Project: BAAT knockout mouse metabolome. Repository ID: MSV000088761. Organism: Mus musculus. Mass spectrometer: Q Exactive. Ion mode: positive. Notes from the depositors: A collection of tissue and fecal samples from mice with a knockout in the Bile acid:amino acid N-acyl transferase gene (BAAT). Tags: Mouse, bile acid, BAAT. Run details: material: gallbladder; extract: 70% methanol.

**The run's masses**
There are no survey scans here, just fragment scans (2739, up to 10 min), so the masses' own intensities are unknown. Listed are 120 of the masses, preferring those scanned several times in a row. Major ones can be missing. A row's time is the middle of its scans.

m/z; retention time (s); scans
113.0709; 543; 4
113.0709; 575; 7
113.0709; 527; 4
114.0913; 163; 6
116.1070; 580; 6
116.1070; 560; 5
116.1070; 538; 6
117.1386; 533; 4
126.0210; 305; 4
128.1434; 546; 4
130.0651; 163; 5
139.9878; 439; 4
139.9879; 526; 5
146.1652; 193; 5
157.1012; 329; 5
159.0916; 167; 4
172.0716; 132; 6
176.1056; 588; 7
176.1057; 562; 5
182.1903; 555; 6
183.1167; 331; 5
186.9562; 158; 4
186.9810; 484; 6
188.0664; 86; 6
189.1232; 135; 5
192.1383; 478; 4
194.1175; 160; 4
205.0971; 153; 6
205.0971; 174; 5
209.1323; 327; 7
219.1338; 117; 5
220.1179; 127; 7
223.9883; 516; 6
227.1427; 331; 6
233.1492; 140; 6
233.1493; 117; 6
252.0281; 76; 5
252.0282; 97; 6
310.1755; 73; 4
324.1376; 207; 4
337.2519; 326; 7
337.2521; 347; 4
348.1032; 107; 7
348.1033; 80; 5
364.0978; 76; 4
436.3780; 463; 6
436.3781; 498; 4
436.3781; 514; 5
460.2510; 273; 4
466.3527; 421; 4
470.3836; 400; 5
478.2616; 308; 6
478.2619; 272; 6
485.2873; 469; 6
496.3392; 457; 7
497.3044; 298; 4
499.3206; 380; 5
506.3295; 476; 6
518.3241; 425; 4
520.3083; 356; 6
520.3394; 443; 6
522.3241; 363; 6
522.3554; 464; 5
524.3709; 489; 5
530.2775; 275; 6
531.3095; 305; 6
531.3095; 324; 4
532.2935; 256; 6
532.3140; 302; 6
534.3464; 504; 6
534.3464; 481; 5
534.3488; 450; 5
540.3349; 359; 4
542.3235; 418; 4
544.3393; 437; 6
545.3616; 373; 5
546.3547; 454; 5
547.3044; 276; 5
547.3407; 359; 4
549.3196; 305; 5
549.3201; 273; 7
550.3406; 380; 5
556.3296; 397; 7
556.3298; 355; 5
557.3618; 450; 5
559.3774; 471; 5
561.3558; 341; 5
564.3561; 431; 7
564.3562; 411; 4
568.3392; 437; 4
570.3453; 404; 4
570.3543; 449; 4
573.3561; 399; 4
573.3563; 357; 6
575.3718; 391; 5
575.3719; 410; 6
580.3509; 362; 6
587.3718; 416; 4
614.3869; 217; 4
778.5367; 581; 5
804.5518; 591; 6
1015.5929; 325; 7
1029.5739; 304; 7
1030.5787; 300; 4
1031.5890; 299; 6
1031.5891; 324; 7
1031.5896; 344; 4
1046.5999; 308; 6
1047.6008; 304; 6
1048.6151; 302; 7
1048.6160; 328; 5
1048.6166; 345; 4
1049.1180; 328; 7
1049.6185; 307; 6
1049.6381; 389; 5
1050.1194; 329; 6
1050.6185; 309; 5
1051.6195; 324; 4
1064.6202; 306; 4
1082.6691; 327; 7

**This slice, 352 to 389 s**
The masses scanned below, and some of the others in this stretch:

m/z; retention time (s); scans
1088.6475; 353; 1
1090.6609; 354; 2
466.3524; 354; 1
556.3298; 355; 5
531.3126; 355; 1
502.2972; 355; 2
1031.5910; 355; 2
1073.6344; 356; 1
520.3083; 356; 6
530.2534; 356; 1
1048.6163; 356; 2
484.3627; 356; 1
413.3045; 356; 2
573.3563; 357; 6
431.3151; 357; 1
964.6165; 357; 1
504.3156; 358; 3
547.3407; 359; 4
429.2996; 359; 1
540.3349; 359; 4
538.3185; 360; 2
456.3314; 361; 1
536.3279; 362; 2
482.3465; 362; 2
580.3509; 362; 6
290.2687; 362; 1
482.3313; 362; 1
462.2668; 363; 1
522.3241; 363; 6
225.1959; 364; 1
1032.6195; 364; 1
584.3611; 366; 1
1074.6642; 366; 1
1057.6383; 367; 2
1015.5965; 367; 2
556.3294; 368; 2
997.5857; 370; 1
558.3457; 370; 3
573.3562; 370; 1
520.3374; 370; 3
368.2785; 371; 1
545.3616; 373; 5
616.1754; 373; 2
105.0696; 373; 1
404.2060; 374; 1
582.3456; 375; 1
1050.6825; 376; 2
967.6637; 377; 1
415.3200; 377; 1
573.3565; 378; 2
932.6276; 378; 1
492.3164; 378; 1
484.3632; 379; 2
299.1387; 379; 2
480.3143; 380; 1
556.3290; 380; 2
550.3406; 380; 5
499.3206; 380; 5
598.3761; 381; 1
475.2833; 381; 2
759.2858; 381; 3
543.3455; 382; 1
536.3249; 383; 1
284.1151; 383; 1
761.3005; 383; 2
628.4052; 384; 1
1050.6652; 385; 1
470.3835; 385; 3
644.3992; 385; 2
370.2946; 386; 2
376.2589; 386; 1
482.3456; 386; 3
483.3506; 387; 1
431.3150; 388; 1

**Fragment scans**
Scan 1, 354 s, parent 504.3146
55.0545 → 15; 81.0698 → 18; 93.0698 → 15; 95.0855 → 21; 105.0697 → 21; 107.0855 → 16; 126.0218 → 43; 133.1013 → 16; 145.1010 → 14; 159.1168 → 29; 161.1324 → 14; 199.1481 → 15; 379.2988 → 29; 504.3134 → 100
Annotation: Ion formula probably C29H46NO4S+. Another ion of the same compound would help confirm this. Confidence 0.75.
Peaks: m/z 55.0545 C4H7+ | m/z 81.0698 C6H9+ | m/z 93.0698 C7H9+ | m/z 95.0855 C7H11+ | m/z 105.0697 C8H9+ | m/z 107.0855 C8H11+ | m/z 126.0218 C2H8NO3S+ | m/z 133.1013 C10H13+ | m/z 145.1010 C11H13+ | m/z 159.1168 C12H15+ | m/z 161.1324 C12H17+ | m/z 199.1481 C15H19+ | m/z 379.2988 C27H39O+ | m/z 504.3134 C29H46NO4S+ (precursor)

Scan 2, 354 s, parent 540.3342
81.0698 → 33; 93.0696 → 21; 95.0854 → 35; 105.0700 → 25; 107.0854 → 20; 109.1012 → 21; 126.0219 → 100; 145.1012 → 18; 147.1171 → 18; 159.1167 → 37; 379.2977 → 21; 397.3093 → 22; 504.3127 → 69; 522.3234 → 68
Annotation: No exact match. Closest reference: Tauro-Obeticholic acid, CCC1C(O)C2C3CCC(C(C)CCC(=O)NCCS(=O)(=O)O)C3(C)CCC2C2(C)CCC(O)CC12 ([M+H]+ 528.3353), shifted by +12.0000 (+C). (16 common, 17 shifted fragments) Formula C29H49NO6S, [M+H]+. Treat the relationship as a lead only.
Peaks: m/z 81.0698 C6H9+ | m/z 93.0696 C7H9+ | m/z 95.0854 C7H11+ | m/z 105.0700 C8H9+ | m/z 107.0854 C8H11+ | m/z 109.1012 C8H13+ | m/z 126.0219 C2H8NO3S+ | m/z 145.1012 C11H13+ | m/z 147.1171 C11H15+ | m/z 159.1167 C12H15+ | m/z 504.3127 C29H46NO4S+ loss of 2 H2O | m/z 522.3234 C29H48NO5S+ loss of H2O

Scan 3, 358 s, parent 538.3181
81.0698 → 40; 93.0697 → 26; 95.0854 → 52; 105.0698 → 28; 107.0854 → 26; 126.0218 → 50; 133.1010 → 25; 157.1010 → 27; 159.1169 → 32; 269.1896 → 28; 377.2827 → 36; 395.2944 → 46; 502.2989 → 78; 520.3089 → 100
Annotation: Tentatively CC(CCC(O)C(C)C(=O)NCCS(=O)(=O)O)C1CCC2C3C(O)CC4CC(O)CCC4(C)C3CC(O)C12C or a related isomer (C29H51NO8S, [M+H-2H2O]+). Confidence 0.63. Likely class: Steroids and steroid derivatives.
Peaks: m/z 81.0698 C6H9+ | m/z 93.0697 C7H9+ | m/z 95.0854 C7H11+ | m/z 105.0698 C8H9+ | m/z 107.0854 C8H11+ | m/z 126.0218 C2H8NO3S+ | m/z 133.1010 C10H13+ | m/z 157.1010 C12H13+ | m/z 159.1169 C12H15+ | m/z 269.1896 C19H25O+ | m/z 377.2827 C27H37O+ | m/z 395.2944 C27H39O2+ | m/z 502.2989 C29H44NO4S+ loss of 2 H2O | m/z 520.3089 C29H46NO5S+ loss of H2O

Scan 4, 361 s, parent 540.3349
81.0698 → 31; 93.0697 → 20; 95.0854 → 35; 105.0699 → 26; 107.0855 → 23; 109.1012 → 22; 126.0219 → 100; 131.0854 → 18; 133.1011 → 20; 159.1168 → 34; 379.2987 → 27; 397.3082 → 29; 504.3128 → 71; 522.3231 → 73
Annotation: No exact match. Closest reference: Tauro-Obeticholic acid, CCC1C(O)C2C3CCC(C(C)CCC(=O)NCCS(=O)(=O)O)C3(C)CCC2C2(C)CCC(O)CC12 ([M+H]+ 528.3353), shifted by +12.0000 (+C). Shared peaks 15, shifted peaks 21. Formula C29H49NO6S, [M+H]+. The scaffold is a hypothesis.
Peaks: m/z 81.0698 C6H9+ | m/z 93.0697 C7H9+ | m/z 95.0854 C7H11+ | m/z 105.0699 C8H9+ | m/z 107.0855 C8H11+ | m/z 109.1012 C8H13+ | m/z 126.0219 C2H8NO3S+ | m/z 131.0854 C10H11+ | m/z 133.1011 C10H13+ | m/z 159.1168 C12H15+ | m/z 379.2987 C27H39O+ | m/z 504.3128 C29H46NO4S+ loss of 2 H2O | m/z 522.3231 C29H48NO5S+ loss of H2O

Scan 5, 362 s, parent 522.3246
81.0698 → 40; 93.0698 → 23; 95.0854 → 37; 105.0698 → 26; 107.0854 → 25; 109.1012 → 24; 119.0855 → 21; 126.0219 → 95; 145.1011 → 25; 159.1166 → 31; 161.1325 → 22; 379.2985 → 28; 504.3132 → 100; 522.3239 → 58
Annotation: Elutes with scan 2, and together they fit one molecule, C29H49NO6S, as [M+H]+ there and [M+H-H2O]+ here. That would make the ion C29H48NO5S+.
Peaks: m/z 81.0698 C6H9+ | m/z 93.0698 C7H9+ | m/z 95.0854 C7H11+ | m/z 105.0698 C8H9+ | m/z 107.0854 C8H11+ | m/z 109.1012 C8H13+ | m/z 119.0855 C9H11+ | m/z 126.0219 C2H8NO3S+ | m/z 145.1011 C11H13+ | m/z 159.1166 C12H15+ | m/z 161.1325 C12H17+ | m/z 379.2985 C27H39O+ | m/z 522.3239 C29H48NO5S+ (precursor)

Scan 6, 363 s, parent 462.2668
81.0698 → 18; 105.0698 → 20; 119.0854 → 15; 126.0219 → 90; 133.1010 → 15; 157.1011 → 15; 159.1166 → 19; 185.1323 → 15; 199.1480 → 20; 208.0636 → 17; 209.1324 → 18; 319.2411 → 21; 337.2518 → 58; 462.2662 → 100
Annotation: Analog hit: Taurocholic acid | CC(CCC(=O)NCCS(=O)(=O)O)C1CCC2C3C(O)CC4CC(O)CCC4(C)C3CC(O)C12C | [M+H-2H2O]+ | delta -18.0106 | -H2O. (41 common, 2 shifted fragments) That gives C26H40NO4S+. The formula is firmer than the structure.
Peaks: m/z 81.0698 C6H9+ | m/z 105.0698 C8H9+ | m/z 119.0854 C9H11+ | m/z 126.0219 C2H8NO3S+ | m/z 133.1010 C10H13+ | m/z 157.1011 C12H13+ | m/z 159.1166 C12H15+ | m/z 185.1323 C14H17+ | m/z 199.1480 C15H19+ | m/z 208.0636 C7H14NO4S+ | m/z 209.1324 C16H17+ | m/z 319.2411 C24H31+ | m/z 337.2518 C24H33O+ | m/z 462.2662 C26H40NO4S+ (precursor)

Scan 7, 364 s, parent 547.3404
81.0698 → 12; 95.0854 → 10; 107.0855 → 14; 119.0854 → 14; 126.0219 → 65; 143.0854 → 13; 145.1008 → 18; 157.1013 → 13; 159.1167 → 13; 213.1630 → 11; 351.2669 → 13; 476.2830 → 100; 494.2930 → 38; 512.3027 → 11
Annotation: Level 3: related to the [M+NH4]+ ion of Taurocholic acid, CC(CCC(=O)NCCS(=O)(=O)O)C1CCC2C3C(O)CC4CC(O)CCC4(C)C3CC(O)C12C, with +CH2 (+14.0157 Da). 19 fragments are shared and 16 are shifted. Formula C27H47NO7S, [M+NH4]+. Most simply one more CH2 (methylated form or homolog), position undetermined. Treat the relationship as a lead only.
Peaks: m/z 81.0698 C6H9+ | m/z 95.0854 C7H11+ | m/z 107.0855 C8H11+ | m/z 119.0854 C9H11+ | m/z 126.0219 C2H8NO3S+ | m/z 143.0854 C11H11+ | m/z 145.1008 C11H13+ | m/z 157.1013 C12H13+ | m/z 159.1167 C12H15+ | m/z 213.1630 C16H21+ | m/z 476.2830 C27H42NO4S+ | m/z 494.2930 C27H44NO5S+ loss of 2 H2O + NH3 | m/z 512.3027 C27H46NO6S+ loss of H2O + NH3

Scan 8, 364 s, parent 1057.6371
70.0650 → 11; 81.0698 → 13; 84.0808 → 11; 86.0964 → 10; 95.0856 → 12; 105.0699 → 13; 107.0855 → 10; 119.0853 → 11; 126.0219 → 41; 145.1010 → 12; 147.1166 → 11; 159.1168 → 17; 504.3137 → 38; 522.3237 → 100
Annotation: Low-mass fragments fit 159.1168 C12H15+, 147.1166 C11H15+, 145.1010 C11H13+, 119.0853 C9H11+, 107.0855 C8H11+, 105.0699 C8H9+, 95.0856 C7H11+, 86.0964 C5H12N+, 84.0808 C5H10N+, 81.0698 C6H9+, 70.0650 C4H8N+.

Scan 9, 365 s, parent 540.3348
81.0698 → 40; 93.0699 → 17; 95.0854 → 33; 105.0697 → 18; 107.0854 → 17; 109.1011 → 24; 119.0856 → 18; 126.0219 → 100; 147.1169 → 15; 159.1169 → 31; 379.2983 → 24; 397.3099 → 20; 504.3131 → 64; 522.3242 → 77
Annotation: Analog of Tauro-Obeticholic acid (CCC1C(O)C2C3CCC(C(C)CCC(=O)NCCS(=O)(=O)O)C3(C)CCC2C2(C)CCC(O)CC12); mass difference +12.0000, +C. 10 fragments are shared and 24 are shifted. Likely C29H49NO6S, observed as [M+H]+. The formula is firmer than the structure.
Peaks: m/z 81.0698 C6H9+ | m/z 93.0699 C7H9+ | m/z 95.0854 C7H11+ | m/z 105.0697 C8H9+ | m/z 107.0854 C8H11+ | m/z 109.1011 C8H13+ | m/z 119.0856 C9H11+ | m/z 126.0219 C2H8NO3S+ | m/z 147.1169 C11H15+ | m/z 159.1169 C12H15+ | m/z 379.2983 C27H39O+ | m/z 504.3131 C29H46NO4S+ loss of 2 H2O | m/z 522.3242 C29H48NO5S+ loss of H2O

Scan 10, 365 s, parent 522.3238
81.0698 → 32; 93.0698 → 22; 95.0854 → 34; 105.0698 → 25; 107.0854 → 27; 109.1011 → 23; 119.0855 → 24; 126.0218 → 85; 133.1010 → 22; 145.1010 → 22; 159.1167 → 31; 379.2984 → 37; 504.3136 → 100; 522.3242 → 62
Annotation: Comes out with scan 2, and the two masses fit one molecule, C29H49NO6S, as [M+H]+ there and [M+H-H2O]+ here. The ion is then C29H48NO5S+.
Peaks: m/z 81.0698 C6H9+ | m/z 93.0698 C7H9+ | m/z 95.0854 C7H11+ | m/z 105.0698 C8H9+ | m/z 107.0854 C8H11+ | m/z 109.1011 C8H13+ | m/z 119.0855 C9H11+ | m/z 126.0218 C2H8NO3S+ | m/z 133.1010 C10H13+ | m/z 145.1010 C11H13+ | m/z 159.1167 C12H15+ | m/z 379.2984 C27H39O+ | m/z 522.3242 C29H48NO5S+ (precursor)

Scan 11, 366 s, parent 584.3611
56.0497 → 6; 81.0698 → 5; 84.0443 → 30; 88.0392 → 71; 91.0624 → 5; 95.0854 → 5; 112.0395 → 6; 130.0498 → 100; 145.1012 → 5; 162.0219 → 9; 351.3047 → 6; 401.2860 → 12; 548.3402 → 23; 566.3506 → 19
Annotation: Formula only (level 4): C31H53NO7S, [M+H]+.
Peaks: m/z 56.0497 C3H6N+ | m/z 81.0698 C6H9+ | m/z 84.0443 C4H6NO+ | m/z 88.0392 C3H6NO2+ | m/z 95.0854 C7H11+ | m/z 112.0395 C5H6NO2+ | m/z 130.0498 C5H8NO3+ | m/z 145.1012 C11H13+ | m/z 162.0219 C5H8NO3S+ | m/z 351.3047 C26H39+ | m/z 401.2860 C26H41OS+ | m/z 548.3402 C31H50NO5S+ loss of 2 H2O | m/z 566.3506 C31H52NO6S+ loss of H2O

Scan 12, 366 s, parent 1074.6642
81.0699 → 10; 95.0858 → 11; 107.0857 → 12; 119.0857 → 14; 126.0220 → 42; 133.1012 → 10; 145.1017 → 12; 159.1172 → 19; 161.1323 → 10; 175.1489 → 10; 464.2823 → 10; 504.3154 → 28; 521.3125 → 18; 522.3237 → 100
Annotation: Low-mass fragments fit 161.1323 C12H17+, 159.1172 C12H15+, 133.1012 C10H13+, 119.0857 C9H11+, 107.0857 C8H11+, 95.0858 C7H11+, 81.0699 C6H9+.

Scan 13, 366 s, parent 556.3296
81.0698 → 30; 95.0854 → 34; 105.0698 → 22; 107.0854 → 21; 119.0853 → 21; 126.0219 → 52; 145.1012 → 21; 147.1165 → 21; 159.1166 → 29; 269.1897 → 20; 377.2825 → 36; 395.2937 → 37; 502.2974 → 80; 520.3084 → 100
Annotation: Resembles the [M+H]+ spectrum of Taurodeoxycholic acid (CC(CCC(=O)NCCS(=O)(=O)O)C1CCC2C3CCC4CC(O)CCC4(C)C3CC(O)C12C, m/z 500.3040); the precursor differs by +C3H4O. (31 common, 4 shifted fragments) So [M+H]+ of C29H49NO7S. The formula is firmer than the structure.
Peaks: m/z 81.0698 C6H9+ | m/z 95.0854 C7H11+ | m/z 105.0698 C8H9+ | m/z 107.0854 C8H11+ | m/z 119.0853 C9H11+ | m/z 126.0219 C2H8NO3S+ | m/z 145.1012 C11H13+ | m/z 147.1165 C11H15+ | m/z 159.1166 C12H15+ | m/z 269.1897 C19H25O+ | m/z 377.2825 C27H37O+ | m/z 395.2937 C27H39O2+ | m/z 520.3084 C29H46NO5S+ loss of 2 H2O

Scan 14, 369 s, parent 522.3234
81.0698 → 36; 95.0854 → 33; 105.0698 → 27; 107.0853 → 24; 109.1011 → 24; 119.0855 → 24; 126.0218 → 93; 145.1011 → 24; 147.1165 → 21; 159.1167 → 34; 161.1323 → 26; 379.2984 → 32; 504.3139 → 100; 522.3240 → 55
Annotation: This mass peaks at the same time as that of scan 2, and the two masses fit one molecule, C29H49NO6S, as [M+H]+ there and [M+H-H2O]+ here. That would make the ion C29H48NO5S+.
Peaks: m/z 81.0698 C6H9+ | m/z 95.0854 C7H11+ | m/z 105.0698 C8H9+ | m/z 107.0853 C8H11+ | m/z 109.1011 C8H13+ | m/z 119.0855 C9H11+ | m/z 126.0218 C2H8NO3S+ | m/z 145.1011 C11H13+ | m/z 147.1165 C11H15+ | m/z 159.1167 C12H15+ | m/z 161.1323 C12H17+ | m/z 379.2984 C27H39O+ | m/z 522.3240 C29H48NO5S+ (precursor)

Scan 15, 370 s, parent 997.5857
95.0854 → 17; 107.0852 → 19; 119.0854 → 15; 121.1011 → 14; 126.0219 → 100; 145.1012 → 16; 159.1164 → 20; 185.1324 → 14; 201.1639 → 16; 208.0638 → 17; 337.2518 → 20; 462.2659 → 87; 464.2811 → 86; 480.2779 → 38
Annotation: Low-mass fragments fit 159.1164 C12H15+, 145.1012 C11H13+, 121.1011 C9H13+, 119.0854 C9H11+, 107.0852 C8H11+, 95.0854 C7H11+.

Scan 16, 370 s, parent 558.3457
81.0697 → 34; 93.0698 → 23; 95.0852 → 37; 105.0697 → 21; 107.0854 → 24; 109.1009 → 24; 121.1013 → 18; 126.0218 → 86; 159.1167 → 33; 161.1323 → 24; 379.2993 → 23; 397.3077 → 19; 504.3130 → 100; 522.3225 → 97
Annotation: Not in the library, but it fragments like Taurodeoxycholic acid (CC(CCC(=O)NCCS(=O)(=O)O)C1CCC2C3CCC4CC(O)CCC4(C)C3CC(O)C12C) offset by +58.0419 = +C3H6O. (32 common, 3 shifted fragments) So [M+H]+ of C29H51NO7S. The formula is firmer than the structure.
Peaks: m/z 81.0697 C6H9+ | m/z 93.0698 C7H9+ | m/z 95.0852 C7H11+ | m/z 105.0697 C8H9+ | m/z 107.0854 C8H11+ | m/z 109.1009 C8H13+ | m/z 121.1013 C9H13+ | m/z 126.0218 C2H8NO3S+ | m/z 159.1167 C12H15+ | m/z 161.1323 C12H17+ | m/z 379.2993 C27H39O+ | m/z 522.3225 C29H48NO5S+ loss of 2 H2O

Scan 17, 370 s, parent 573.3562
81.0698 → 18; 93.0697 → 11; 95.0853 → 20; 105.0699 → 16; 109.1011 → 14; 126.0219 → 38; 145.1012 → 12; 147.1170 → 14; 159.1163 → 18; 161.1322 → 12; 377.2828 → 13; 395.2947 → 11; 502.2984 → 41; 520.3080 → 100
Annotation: Comes out with scan 13, and together they fit one molecule, C29H49NO7S, as [M+H]+ there and [M+NH4]+ here. That would make the ion C29H53N2O7S+.
Peaks: m/z 81.0698 C6H9+ | m/z 93.0697 C7H9+ | m/z 95.0853 C7H11+ | m/z 105.0699 C8H9+ | m/z 109.1011 C8H13+ | m/z 126.0219 C2H8NO3S+ | m/z 145.1012 C11H13+ | m/z 147.1170 C11H15+ | m/z 159.1163 C12H15+ | m/z 161.1322 C12H17+ | m/z 502.2984 C29H44NO4S+ | m/z 520.3080 C29H46NO5S+ loss of 2 H2O + NH3

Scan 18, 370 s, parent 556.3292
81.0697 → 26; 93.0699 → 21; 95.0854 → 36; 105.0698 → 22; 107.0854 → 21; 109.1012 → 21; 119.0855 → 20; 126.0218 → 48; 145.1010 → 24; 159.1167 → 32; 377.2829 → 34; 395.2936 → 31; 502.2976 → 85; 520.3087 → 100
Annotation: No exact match. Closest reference: Taurodeoxycholic acid, CC(CCC(=O)NCCS(=O)(=O)O)C1CCC2C3CCC4CC(O)CCC4(C)C3CC(O)C12C ([M+H]+ 500.3040), shifted by +56.0262 (+C3H4O). (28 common, 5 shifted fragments) Formula C29H49NO7S, [M+H]+. The link is tentative.
Peaks: m/z 81.0697 C6H9+ | m/z 93.0699 C7H9+ | m/z 95.0854 C7H11+ | m/z 105.0698 C8H9+ | m/z 107.0854 C8H11+ | m/z 109.1012 C8H13+ | m/z 119.0855 C9H11+ | m/z 126.0218 C2H8NO3S+ | m/z 145.1010 C11H13+ | m/z 159.1167 C12H15+ | m/z 377.2829 C27H37O+ | m/z 395.2936 C27H39O2+ | m/z 520.3087 C29H46NO5S+ loss of 2 H2O

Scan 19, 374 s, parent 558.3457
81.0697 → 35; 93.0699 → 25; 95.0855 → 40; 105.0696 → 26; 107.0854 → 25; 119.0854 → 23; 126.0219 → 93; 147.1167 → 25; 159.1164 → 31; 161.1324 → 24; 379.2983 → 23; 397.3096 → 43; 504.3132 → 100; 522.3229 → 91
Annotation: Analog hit: Taurodeoxycholic acid | CC(CCC(=O)NCCS(=O)(=O)O)C1CCC2C3CCC4CC(O)CCC4(C)C3CC(O)C12C | [M+H]+ | delta +58.0419 | +C3H6O. (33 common, 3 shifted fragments) Formula C29H51NO7S, [M+H]+. The formula is firmer than the structure.
Peaks: m/z 81.0697 C6H9+ | m/z 93.0699 C7H9+ | m/z 95.0855 C7H11+ | m/z 105.0696 C8H9+ | m/z 107.0854 C8H11+ | m/z 119.0854 C9H11+ | m/z 126.0219 C2H8NO3S+ | m/z 147.1167 C11H15+ | m/z 159.1164 C12H15+ | m/z 161.1324 C12H17+ | m/z 379.2983 C27H39O+ | m/z 397.3096 C27H41O2+ | m/z 522.3229 C29H48NO5S+ loss of 2 H2O

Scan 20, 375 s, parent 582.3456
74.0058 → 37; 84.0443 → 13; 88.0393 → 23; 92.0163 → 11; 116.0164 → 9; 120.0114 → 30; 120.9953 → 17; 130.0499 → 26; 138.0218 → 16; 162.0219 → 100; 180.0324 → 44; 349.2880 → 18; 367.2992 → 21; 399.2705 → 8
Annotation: C31H52NO7S+ fits the precursor's mass; [M+H]+ of C31H51NO7S. Structure not assigned.
Peaks: m/z 74.0058 C2H4NS+ | m/z 84.0443 C4H6NO+ | m/z 88.0393 C3H6NO2+ | m/z 92.0163 C2H6NOS+ | m/z 116.0164 C4H6NOS+ | m/z 120.0114 C3H6NO2S+ | m/z 120.9953 C3H5O3S+ | m/z 130.0499 C5H8NO3+ | m/z 138.0218 C3H8NO3S+ | m/z 162.0219 C5H8NO3S+ | m/z 180.0324 C5H10NO4S+ | m/z 349.2880 C26H37+ | m/z 367.2992 C26H39O+ | m/z 399.2705 C26H39OS+

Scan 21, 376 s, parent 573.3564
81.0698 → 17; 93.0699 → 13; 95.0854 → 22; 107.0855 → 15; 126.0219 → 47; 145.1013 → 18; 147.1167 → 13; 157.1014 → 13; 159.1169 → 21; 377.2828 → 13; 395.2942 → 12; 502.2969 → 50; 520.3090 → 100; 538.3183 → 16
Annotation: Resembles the [M+NH4]+ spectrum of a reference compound (CC(CCC(=O)O)C1CCC2C3C(O)CC4CC(NCCS(=O)(=O)O)CCC4(C)C3CCC12C, m/z 517.3306); the precursor differs by +C3H4O. (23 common, 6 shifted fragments) Likely C29H49NO7S, observed as [M+NH4]+. Treat the relationship as a lead only.
Peaks: m/z 81.0698 C6H9+ | m/z 93.0699 C7H9+ | m/z 95.0854 C7H11+ | m/z 107.0855 C8H11+ | m/z 126.0219 C2H8NO3S+ | m/z 145.1013 C11H13+ | m/z 147.1167 C11H15+ | m/z 159.1169 C12H15+ | m/z 502.2969 C29H44NO4S+ | m/z 520.3090 C29H46NO5S+ loss of 2 H2O + NH3 | m/z 538.3183 C29H48NO6S+ loss of H2O + NH3

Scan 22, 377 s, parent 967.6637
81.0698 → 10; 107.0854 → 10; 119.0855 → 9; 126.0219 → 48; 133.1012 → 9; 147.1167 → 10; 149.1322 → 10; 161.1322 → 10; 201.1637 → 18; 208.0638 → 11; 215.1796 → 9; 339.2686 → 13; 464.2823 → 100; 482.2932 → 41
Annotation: Low-mass fragments fit 161.1322 C12H17+, 149.1322 C11H17+, 147.1167 C11H15+, 133.1012 C10H13+, 119.0855 C9H11+, 107.0854 C8H11+, 81.0698 C6H9+.

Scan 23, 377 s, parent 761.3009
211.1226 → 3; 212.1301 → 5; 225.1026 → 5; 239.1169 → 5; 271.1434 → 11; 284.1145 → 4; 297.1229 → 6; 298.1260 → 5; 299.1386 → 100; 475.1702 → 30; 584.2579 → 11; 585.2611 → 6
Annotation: C39H45N4O12+; most likely C39H44N4O12 as [M+H]+. No structure assigned. Confidence 0.72.
Peaks: m/z 225.1026 C14H13N2O+ | m/z 239.1169 C15H15N2O+ | m/z 271.1434 C16H19N2O2+ | m/z 297.1229 C17H17N2O3+ | m/z 299.1386 C17H19N2O3+ | m/z 475.1702 C23H27N2O9+ | m/z 584.2579 C30H38N3O9+
Candidates for C39H44N4O12 [M+H]+, with the chance of each: Bilirubin glucuronide, C=CC1=C(C)C(=Cc2[nH]c(Cc3[nH]c(C=C4NC(=O)C(C)=C4C=C)c(C)c3CCC(=O)O)c(CCC(=O)OC3OC(C(=O)O)C(O)C(O)C3O)c2C)NC1=O 0.27 | mono(glucosyluronic acid)bilirubin, C=CC1=C(C)C(=Cc2[nH]c(Cc3[nH]c(C=C4NC(=O)C(C)=C4C=C)c(C)c3CCC(=O)OC3OC(C(=O)O)C(O)C(O)C3O)c(CCC(=O)O)c2C)NC1=O 0.24 | C=CC1=C(C)C(=Cc2[nH]c(Cc3[nH]c(C=C4NC(=O)C(C)=C4C=C)c(C)c3CCC(=O)OC3C(O)C(O)OC(C(=O)O)C3O)c(CCC(=O)O)c2C)NC1=O 0.06 | C=CC1=C(C)C(=Cc2[nH]c(Cc3[nH]c(C=C4NC(=O)C(C)=C4C=C)c(C)c3CCC(=O)O)c(CCC(=O)OC3C(O)C(O)OC(C(=O)O)C3O)c2C)NC1=O 0.06 | C=CC1=C(C)C(=Cc2[nH]c(Cc3[nH]c(C=C4NC(=O)C(C)=C4C=C)c(C)c3CCC(=O)O)c(CCC(=O)OC3C(O)OC(C(=O)O)C(O)C3O)c2C)NC1=O 0.04 | none of these 0.33

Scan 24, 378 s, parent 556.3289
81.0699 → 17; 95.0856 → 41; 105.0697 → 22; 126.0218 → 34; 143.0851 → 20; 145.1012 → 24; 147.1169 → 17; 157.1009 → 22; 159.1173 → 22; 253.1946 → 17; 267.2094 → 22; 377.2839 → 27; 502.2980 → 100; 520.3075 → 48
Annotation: Comes out with scan 21, and together they fit one molecule, C29H49NO7S, as [M+NH4]+ there and [M+H]+ here. The ion is then C29H50NO7S+.
Peaks: m/z 81.0699 C6H9+ | m/z 95.0856 C7H11+ | m/z 105.0697 C8H9+ | m/z 126.0218 C2H8NO3S+ | m/z 143.0851 C11H11+ | m/z 145.1012 C11H13+ | m/z 147.1169 C11H15+ | m/z 157.1009 C12H13+ | m/z 159.1173 C12H15+ | m/z 253.1946 C19H25+ | m/z 377.2839 C27H37O+ | m/z 502.2980 C29H44NO4S+ loss of 3 H2O | m/z 520.3075 C29H46NO5S+ loss of 2 H2O

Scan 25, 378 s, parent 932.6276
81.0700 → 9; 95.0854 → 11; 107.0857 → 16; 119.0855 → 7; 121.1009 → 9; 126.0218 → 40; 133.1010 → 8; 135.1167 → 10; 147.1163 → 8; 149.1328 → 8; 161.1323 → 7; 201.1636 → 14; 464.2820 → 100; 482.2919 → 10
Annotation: Low-mass fragments fit 161.1323 C12H17+, 149.1328 C11H17+, 147.1163 C11H15+, 135.1167 C10H15+, 133.1010 C10H13+, 121.1009 C9H13+, 119.0855 C9H11+, 107.0857 C8H11+, 95.0854 C7H11+, 81.0700 C6H9+.

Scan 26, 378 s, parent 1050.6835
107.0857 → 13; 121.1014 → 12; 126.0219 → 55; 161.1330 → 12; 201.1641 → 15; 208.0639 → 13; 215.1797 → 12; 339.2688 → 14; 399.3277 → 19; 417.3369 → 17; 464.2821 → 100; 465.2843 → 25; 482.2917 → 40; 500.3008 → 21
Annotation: Low-mass fragments fit 121.1014 C9H13+, 107.0857 C8H11+.

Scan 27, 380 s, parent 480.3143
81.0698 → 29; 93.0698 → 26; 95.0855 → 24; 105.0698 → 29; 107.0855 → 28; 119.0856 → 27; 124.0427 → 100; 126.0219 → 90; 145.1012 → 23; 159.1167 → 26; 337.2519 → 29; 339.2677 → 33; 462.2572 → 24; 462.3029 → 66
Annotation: Tentatively CC(CCC(=O)NCCS(C)(=O)=O)C1CCC2C3C(O)CC4CC(O)CCC4(C)C3CCC12C or a related isomer (C27H47NO5S, [M+H-H2O]+). Confidence 0.51. Likely class: Steroids and steroid derivatives.
Peaks: m/z 81.0698 C6H9+ | m/z 93.0698 C7H9+ | m/z 95.0855 C7H11+ | m/z 105.0698 C8H9+ | m/z 107.0855 C8H11+ | m/z 119.0856 C9H11+ | m/z 124.0427 C3H10NO2S+ | m/z 126.0219 C2H8NO3S+ | m/z 145.1012 C11H13+ | m/z 159.1167 C12H15+ | m/z 337.2519 C24H33O+ | m/z 339.2677 C24H35O+ | m/z 462.3029 C27H44NO3S+ loss of H2O
Candidates for C27H47NO5S [M+H-H2O]+, with the chance of each: CC(CCC(=O)NCCS(C)(=O)=O)C1CCC2C3C(O)CC4CC(O)CCC4(C)C3CCC12C 0.18 | CC(CCC(=O)NCCS(C)(=O)=O)C1CCC2C3CC(O)C4CC(O)CCC4(C)C3CCC12C (in silico) 0.03 | none of these 0.79

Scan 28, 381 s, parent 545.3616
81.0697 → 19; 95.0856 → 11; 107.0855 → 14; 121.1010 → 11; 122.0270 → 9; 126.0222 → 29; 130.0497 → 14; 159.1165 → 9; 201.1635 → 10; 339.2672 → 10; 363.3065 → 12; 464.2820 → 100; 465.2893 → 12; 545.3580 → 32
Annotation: C28H53N2O6S+; most likely C28H49NO6S as [M+NH4]+. No structure assigned. Confidence 0.88. Likely class: Steroids and steroid derivatives.
Peaks: m/z 81.0697 C6H9+ | m/z 95.0856 C7H11+ | m/z 107.0855 C8H11+ | m/z 121.1010 C9H13+ | m/z 122.0270 C3H8NO2S+ | m/z 126.0222 C2H8NO3S+ | m/z 130.0497 C5H8NO3+ | m/z 159.1165 C12H15+ | m/z 201.1635 C15H21+ | m/z 363.3065 C24H43S+ | m/z 464.2820 C26H42NO4S+ | m/z 465.2893 C26H43NO4S+• | m/z 545.3580 C28H53N2O6S+ (precursor)
Candidates for C28H49NO6S [M+NH4]+, with the chance of each: CCOC1CCC2(C)C(C1)CC(O)C1C2CCC2(C)C(C(C)CCC(=O)NCCS(=O)(=O)O)CCC12 0.07 | CCOC1CC2CC(O)CCC2(C)C2CCC3(C)C(C(C)CCC(=O)NCCS(=O)(=O)O)CCC3C12 0.06 | CCOS(=O)(=O)CCNC(=O)CCC(C)C1CCC2C3C(O)CC4CC(O)CCC4(C)C3CCC12C 0.05 | COC1CCC2(C)C(C1)CC(OC)C1C2CCC2(C)C(C(C)CCC(=O)NCCS(=O)(=O)O)CCC12 0.03 | none of these 0.79

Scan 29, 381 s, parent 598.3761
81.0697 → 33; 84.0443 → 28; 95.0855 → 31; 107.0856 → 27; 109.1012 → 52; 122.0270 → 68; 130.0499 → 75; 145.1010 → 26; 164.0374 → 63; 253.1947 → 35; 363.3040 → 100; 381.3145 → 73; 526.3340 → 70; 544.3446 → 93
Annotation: Ion formula probably C32H56NO7S+. Confidence 0.69.
Peaks: m/z 81.0697 C6H9+ | m/z 84.0443 C4H6NO+ | m/z 95.0855 C7H11+ | m/z 107.0856 C8H11+ | m/z 109.1012 C8H13+ | m/z 122.0270 C3H8NO2S+ | m/z 130.0499 C5H8NO3+ | m/z 145.1010 C11H13+ | m/z 164.0374 C5H10NO3S+ | m/z 253.1947 C19H25+ | m/z 381.3145 C27H41O+ | m/z 526.3340 C32H48NO3S+ | m/z 544.3446 C32H50NO4S+ loss of 3 H2O

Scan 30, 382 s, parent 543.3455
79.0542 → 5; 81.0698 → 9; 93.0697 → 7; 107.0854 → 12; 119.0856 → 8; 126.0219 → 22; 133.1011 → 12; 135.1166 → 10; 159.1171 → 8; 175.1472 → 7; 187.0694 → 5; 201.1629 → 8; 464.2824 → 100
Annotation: The ion is C28H51N2O6S+. Confidence 0.99. Likely class: Steroids and steroid derivatives.
Peaks: m/z 79.0542 C6H7+ | m/z 81.0698 C6H9+ | m/z 93.0697 C7H9+ | m/z 107.0854 C8H11+ | m/z 119.0856 C9H11+ | m/z 126.0219 C2H8NO3S+ | m/z 133.1011 C10H13+ | m/z 135.1166 C10H15+ | m/z 159.1171 C12H15+ | m/z 175.1472 C13H19+ | m/z 201.1629 C15H21+ | m/z 464.2824 C26H42NO4S+
Candidates, with the chance of each: CC(CCC(=O)NCCS(=O)(=O)O)C1CCC2C3C(O)CC4CC(NCCO)CCC4(C)C3CCC12C as [M+H]+ (in silico) 0.05 | CC(CCC(=O)NCCS(=O)(=O)O)C1CCC2C3C(OCCN)CC4CC(O)CCC4(C)C3CCC12C as [M+H]+ (in silico) 0.04 | CC(CCC=CC(=O)NCCS(=O)(=O)O)C1CCC2C3C(O)CC4CC(O)CCC4(C)C3CCC12C as [M+NH4]+ 0.04 | none of these 0.87

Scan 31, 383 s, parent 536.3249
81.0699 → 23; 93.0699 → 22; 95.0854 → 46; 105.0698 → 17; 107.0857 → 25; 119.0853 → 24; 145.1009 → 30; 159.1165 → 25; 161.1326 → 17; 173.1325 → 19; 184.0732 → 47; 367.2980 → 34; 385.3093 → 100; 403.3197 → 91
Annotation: Low-mass fragments fit 173.1325 C13H17+, 161.1326 C12H17+, 159.1165 C12H15+, 145.1009 C11H13+, 119.0853 C9H11+, 107.0857 C8H11+, 105.0698 C8H9+, 95.0854 C7H11+, 93.0699 C7H9+, 81.0699 C6H9+. Tentative formulas, best first: C26H52NO6P2+ 0.22.

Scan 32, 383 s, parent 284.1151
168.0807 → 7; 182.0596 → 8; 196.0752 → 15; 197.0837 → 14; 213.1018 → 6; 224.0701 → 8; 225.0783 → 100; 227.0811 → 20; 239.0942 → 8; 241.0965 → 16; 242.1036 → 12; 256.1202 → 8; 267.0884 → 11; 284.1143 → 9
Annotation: C14H14N5O2+; most likely C14H13N5O2 as [M+H]+. No structure assigned.

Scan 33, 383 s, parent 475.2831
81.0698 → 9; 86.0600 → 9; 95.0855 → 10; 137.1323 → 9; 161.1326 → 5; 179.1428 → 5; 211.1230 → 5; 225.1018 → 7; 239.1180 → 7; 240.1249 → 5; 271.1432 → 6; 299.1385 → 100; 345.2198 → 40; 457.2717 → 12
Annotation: C23H43N2O6S+; most likely C23H42N2O6S as [M+H]+. No structure assigned. This scan alone may not settle the call. Confidence 0.79.
Peaks: m/z 81.0698 C6H9+ | m/z 86.0600 C4H8NO+ | m/z 95.0855 C7H11+ | m/z 137.1323 C10H17+ | m/z 161.1326 C12H17+ | m/z 179.1428 C12H19O+ | m/z 211.1230 C14H15N2+ | m/z 225.1018 C14H13N2O+ | m/z 239.1180 C15H15N2O+ | m/z 345.2198 C17H33N2O3S+ | m/z 457.2717 C23H41N2O5S+ loss of H2O

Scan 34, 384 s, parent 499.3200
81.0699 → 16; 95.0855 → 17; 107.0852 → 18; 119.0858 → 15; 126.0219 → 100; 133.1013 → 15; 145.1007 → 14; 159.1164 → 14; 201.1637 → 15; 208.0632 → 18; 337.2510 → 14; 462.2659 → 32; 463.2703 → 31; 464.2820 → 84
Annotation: Ion formula probably C26H47N2O5S+. Confidence 0.69. Likely class: Steroids and steroid derivatives.
Peaks: m/z 81.0699 C6H9+ | m/z 95.0855 C7H11+ | m/z 107.0852 C8H11+ | m/z 119.0858 C9H11+ | m/z 126.0219 C2H8NO3S+ | m/z 133.1013 C10H13+ | m/z 145.1007 C11H13+ | m/z 159.1164 C12H15+ | m/z 201.1637 C15H21+ | m/z 208.0632 C7H14NO4S+ | m/z 464.2820 C26H42NO4S+ loss of H2O + NH3
Candidates for C26H43NO5S [M+NH4]+, with the chance of each: CC(CCC(=O)NCCS(=O)(=O)O)C1CCC2C3CC=C4CC(O)CCC4(C)C3CCC12C 0.08 | CC(CCC(=O)NCCS(=O)(=O)O)C1CCC2C3C(O)CC4CC=CCC4(C)C3CCC12C (in silico) 0.03 | none of these 0.89

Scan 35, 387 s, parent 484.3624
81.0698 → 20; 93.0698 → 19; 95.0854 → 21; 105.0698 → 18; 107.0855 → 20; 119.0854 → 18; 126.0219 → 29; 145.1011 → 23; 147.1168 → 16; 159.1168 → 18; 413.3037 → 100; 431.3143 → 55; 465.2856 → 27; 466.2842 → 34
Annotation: C27H50NO6+; most likely C27H46O6 as [M+NH4]+. No structure assigned. Confidence 0.88. Likely class: Steroids and steroid derivatives.
Peaks: m/z 81.0698 C6H9+ | m/z 93.0698 C7H9+ | m/z 95.0854 C7H11+ | m/z 105.0698 C8H9+ | m/z 107.0855 C8H11+ | m/z 119.0854 C9H11+ | m/z 145.1011 C11H13+ | m/z 147.1168 C11H15+ | m/z 159.1168 C12H15+ | m/z 413.3037 C27H41O3+ | m/z 431.3143 C27H43O4+ loss of 2 H2O + NH3
Candidates for C27H46O6 [M+NH4]+, with the chance of each: CCC1C(O)C2C(CC(O)C3(C)C(C(C)CC(CO)C(=O)O)CCC23)C2(C)CCC(O)CC12 0.12 | CC(CCC(O)C(C)C(=O)O)C1CCC2C3C(O)CC4CC(O)CCC4(C)C3CC(O)C12C 0.09 | CC(CCC(=O)OCC(O)CO)C1CCC2C3CCC4CC(O)CCC4(C)C3CC(O)C12C (in silico) 0.05 | CC(CCC(O)C(C)C(=O)O)C1CCC2C3CC(O)C4CC(O)CCC4(C)C3CC(O)C12C 0.04 | none of these 0.70

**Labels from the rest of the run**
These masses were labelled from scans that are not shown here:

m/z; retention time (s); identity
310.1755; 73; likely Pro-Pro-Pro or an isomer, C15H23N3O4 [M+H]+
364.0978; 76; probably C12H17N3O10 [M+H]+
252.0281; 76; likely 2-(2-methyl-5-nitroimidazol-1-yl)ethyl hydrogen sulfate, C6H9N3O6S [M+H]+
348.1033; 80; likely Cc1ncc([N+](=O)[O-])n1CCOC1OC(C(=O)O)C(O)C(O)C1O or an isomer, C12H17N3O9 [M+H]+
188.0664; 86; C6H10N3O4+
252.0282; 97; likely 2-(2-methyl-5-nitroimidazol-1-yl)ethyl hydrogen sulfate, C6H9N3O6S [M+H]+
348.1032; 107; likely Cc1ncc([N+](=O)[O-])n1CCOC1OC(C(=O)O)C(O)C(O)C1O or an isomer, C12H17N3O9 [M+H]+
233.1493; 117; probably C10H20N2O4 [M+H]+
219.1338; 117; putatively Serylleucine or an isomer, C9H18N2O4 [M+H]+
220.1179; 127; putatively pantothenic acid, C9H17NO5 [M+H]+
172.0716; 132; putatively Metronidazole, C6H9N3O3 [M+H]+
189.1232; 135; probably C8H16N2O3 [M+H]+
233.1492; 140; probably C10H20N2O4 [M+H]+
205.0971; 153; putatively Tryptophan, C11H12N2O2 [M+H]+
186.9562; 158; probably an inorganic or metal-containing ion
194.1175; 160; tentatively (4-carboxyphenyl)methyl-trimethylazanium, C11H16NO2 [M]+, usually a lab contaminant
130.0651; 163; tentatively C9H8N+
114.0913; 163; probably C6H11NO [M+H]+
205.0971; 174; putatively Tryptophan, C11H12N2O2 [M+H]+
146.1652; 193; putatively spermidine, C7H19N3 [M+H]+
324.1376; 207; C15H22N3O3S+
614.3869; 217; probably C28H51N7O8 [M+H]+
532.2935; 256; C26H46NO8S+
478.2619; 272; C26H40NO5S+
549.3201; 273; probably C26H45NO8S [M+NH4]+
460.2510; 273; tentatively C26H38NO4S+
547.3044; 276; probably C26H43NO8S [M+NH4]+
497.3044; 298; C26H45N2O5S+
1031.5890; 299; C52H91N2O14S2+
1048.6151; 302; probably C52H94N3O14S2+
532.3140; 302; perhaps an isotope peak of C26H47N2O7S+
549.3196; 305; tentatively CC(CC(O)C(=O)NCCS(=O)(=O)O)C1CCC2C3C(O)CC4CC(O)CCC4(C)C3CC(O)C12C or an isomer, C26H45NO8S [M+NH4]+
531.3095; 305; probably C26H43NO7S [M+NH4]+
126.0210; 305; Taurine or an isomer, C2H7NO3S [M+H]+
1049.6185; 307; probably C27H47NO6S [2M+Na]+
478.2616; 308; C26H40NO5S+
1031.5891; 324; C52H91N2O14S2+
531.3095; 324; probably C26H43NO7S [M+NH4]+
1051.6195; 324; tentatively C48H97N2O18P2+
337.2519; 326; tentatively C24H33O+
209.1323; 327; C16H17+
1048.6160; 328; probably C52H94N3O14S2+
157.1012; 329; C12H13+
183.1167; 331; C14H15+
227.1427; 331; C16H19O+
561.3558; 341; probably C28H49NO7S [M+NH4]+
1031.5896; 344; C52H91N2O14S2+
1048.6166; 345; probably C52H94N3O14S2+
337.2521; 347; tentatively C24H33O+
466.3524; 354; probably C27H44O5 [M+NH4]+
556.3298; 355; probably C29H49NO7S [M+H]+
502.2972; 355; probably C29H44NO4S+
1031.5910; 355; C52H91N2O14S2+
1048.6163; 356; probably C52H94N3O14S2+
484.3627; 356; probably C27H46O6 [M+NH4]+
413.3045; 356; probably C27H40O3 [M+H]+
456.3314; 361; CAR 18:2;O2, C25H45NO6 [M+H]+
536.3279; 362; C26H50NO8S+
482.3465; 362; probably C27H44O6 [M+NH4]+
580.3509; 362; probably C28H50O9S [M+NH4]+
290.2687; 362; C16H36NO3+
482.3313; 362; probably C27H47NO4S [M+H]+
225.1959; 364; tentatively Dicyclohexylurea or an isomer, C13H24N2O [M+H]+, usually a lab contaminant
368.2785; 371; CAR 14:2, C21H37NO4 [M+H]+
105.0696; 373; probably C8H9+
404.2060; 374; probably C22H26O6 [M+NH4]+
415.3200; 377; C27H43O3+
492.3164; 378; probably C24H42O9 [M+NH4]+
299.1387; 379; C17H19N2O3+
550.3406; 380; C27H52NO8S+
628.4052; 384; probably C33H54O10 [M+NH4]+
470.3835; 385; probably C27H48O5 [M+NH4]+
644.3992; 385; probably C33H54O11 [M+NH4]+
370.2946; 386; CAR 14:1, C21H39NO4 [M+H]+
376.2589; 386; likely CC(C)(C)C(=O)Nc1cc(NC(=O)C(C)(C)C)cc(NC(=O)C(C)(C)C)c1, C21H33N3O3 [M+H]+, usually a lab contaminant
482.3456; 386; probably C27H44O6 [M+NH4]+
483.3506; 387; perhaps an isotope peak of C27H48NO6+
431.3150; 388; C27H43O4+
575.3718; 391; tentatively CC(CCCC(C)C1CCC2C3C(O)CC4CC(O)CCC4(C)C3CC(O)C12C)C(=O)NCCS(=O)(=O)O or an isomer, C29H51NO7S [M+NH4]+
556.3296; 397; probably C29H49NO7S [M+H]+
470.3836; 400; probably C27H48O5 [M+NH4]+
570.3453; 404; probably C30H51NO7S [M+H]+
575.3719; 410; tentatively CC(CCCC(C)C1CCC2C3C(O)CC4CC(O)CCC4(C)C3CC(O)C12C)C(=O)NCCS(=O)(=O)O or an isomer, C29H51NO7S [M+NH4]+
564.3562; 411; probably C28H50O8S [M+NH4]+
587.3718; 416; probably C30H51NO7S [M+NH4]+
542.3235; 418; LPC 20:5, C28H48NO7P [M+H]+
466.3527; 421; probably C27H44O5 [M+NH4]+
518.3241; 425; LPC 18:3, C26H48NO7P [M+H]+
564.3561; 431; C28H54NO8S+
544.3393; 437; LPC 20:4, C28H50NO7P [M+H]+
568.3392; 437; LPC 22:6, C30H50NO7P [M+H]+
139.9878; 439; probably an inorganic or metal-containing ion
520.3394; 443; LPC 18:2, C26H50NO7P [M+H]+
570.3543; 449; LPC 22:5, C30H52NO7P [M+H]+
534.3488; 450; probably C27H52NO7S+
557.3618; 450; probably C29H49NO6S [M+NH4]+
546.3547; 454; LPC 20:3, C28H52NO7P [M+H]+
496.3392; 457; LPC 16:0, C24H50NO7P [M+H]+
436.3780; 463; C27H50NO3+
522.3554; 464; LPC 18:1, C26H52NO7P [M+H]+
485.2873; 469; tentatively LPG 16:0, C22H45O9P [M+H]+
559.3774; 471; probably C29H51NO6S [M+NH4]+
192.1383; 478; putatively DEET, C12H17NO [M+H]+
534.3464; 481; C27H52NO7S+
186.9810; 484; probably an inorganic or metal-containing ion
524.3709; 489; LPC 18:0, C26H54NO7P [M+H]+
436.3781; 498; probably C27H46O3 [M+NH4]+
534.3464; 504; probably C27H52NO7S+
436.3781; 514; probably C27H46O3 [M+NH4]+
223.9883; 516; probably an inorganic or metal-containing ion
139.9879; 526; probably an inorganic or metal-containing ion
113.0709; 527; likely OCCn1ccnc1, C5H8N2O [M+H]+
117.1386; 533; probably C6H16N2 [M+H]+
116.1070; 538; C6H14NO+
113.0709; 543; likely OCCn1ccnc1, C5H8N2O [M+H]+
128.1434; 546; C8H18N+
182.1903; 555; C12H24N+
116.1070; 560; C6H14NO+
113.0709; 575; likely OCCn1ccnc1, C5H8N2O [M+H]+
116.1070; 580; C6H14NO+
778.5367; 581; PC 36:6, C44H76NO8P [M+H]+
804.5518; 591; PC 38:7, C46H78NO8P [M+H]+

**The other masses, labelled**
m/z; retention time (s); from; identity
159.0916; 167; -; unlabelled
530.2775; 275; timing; probably [M+H]+ of the molecule that gives 547.3044 (C26H43NO8S)
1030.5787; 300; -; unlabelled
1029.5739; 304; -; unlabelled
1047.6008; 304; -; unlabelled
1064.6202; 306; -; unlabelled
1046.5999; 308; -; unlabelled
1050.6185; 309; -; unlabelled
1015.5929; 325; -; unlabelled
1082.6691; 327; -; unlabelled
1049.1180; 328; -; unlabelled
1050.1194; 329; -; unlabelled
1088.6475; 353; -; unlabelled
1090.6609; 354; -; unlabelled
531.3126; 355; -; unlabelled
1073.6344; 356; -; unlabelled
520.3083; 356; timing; probably [M+H-2H2O]+ of the molecule that gives 556.3298 (C29H49NO7S)
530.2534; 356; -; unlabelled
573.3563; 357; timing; probably [M+NH4]+ of the molecule that gives 556.3298 (C29H49NO7S)
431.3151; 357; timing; probably [M+H-2H2O]+ of the molecule that gives 484.3627 (C27H46O6)
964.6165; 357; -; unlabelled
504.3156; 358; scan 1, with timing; probably [M+H-2H2O]+ of the molecule that gives 540.3349 (C29H49NO6S)
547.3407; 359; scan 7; probably C27H47NO7S [M+NH4]+
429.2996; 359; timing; probably [M+H-2H2O]+ of the molecule that gives 482.3465 (C27H44O6)
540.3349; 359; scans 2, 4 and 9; probably C29H49NO6S [M+H]+
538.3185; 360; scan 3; tentatively CC(CCC(O)C(C)C(=O)NCCS(=O)(=O)O)C1CCC2C3C(O)CC4CC(O)CCC4(C)C3CC(O)C12C or an isomer, C29H51NO8S [M+H-2H2O]+
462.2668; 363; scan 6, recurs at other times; C26H40NO4S+ (perhaps background, or a peak's tail)
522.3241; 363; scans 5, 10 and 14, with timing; probably [M+H-H2O]+ of the molecule that gives 540.3349 (C29H49NO6S)
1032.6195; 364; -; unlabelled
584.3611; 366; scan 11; probably C31H53NO7S [M+H]+
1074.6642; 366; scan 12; unlabelled
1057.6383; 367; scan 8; unlabelled
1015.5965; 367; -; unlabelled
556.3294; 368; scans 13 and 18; probably C29H49NO7S [M+H]+
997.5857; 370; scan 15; unlabelled
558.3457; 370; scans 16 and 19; probably C29H51NO7S [M+H]+
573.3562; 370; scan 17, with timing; probably [M+NH4]+ of the molecule that gives 556.3294 (C29H49NO7S)
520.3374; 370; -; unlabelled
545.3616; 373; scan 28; probably C28H49NO6S [M+NH4]+
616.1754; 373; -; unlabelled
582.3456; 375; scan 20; probably C31H51NO7S [M+H]+
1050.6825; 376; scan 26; unlabelled
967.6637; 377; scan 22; unlabelled
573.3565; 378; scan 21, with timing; probably [M+NH4]+ of the molecule that gives 556.3290 (C29H49NO7S)
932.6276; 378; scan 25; unlabelled
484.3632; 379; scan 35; probably C27H46O6 [M+NH4]+
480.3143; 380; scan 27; tentatively CC(CCC(=O)NCCS(C)(=O)=O)C1CCC2C3C(O)CC4CC(O)CCC4(C)C3CCC12C or an isomer, C27H47NO5S [M+H-H2O]+
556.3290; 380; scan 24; probably C29H49NO7S [M+H]+
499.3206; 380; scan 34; tentatively C26H47N2O5S+
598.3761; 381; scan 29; tentatively C32H56NO7S+
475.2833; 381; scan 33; probably C23H42N2O6S [M+H]+
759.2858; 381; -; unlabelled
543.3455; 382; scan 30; C28H51N2O6S+
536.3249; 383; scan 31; unlabelled
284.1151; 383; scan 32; probably C14H13N5O2 [M+H]+
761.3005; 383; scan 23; probably C39H44N4O12 [M+H]+
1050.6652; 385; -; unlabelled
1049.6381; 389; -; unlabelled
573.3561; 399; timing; probably [M+NH4]+ of the molecule that gives 556.3296 (C29H49NO7S)
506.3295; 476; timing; probably [M+H-2H2O]+ of the molecule that gives 559.3774 (C29H51NO6S)
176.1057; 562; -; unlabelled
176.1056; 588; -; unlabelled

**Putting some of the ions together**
- At 276 s, 2 masses probably come from one molecule, C26H43NO8S: 547.3044 [M+NH4]+ and 530.2775 [M+H]+.
- At 355 s, 3 masses probably come from one molecule, C29H49NO7S: 556.3298 [M+H]+, 573.3563 [M+NH4]+ and 520.3083 [M+H-2H2O]+.
- At 356 s, 2 masses probably come from one molecule, C27H46O6: 484.3627 [M+NH4]+ and 431.3151 [M+H-2H2O]+.
- At 359 s, 3 masses probably come from one molecule, C29H49NO6S: 540.3349 [M+H]+, 522.3241 [M+H-H2O]+ and 504.3156 [M+H-2H2O]+.
- At 362 s, 2 masses probably come from one molecule, C27H44O6: 482.3465 [M+NH4]+ and 429.2996 [M+H-2H2O]+.
- At 368 s, 2 masses probably come from one molecule, C29H49NO7S: 556.3294 [M+H]+ and 573.3562 [M+NH4]+.
- At 380 s, 2 masses probably come from one molecule, C29H49NO7S: 556.3290 [M+H]+ and 573.3565 [M+NH4]+.
- At 397 s, 2 masses probably come from one molecule, C29H49NO7S: 556.3296 [M+H]+ and 573.3561 [M+NH4]+.
- At 471 s, 2 masses probably come from one molecule, C29H51NO6S: 559.3774 [M+NH4]+ and 506.3295 [M+H-2H2O]+.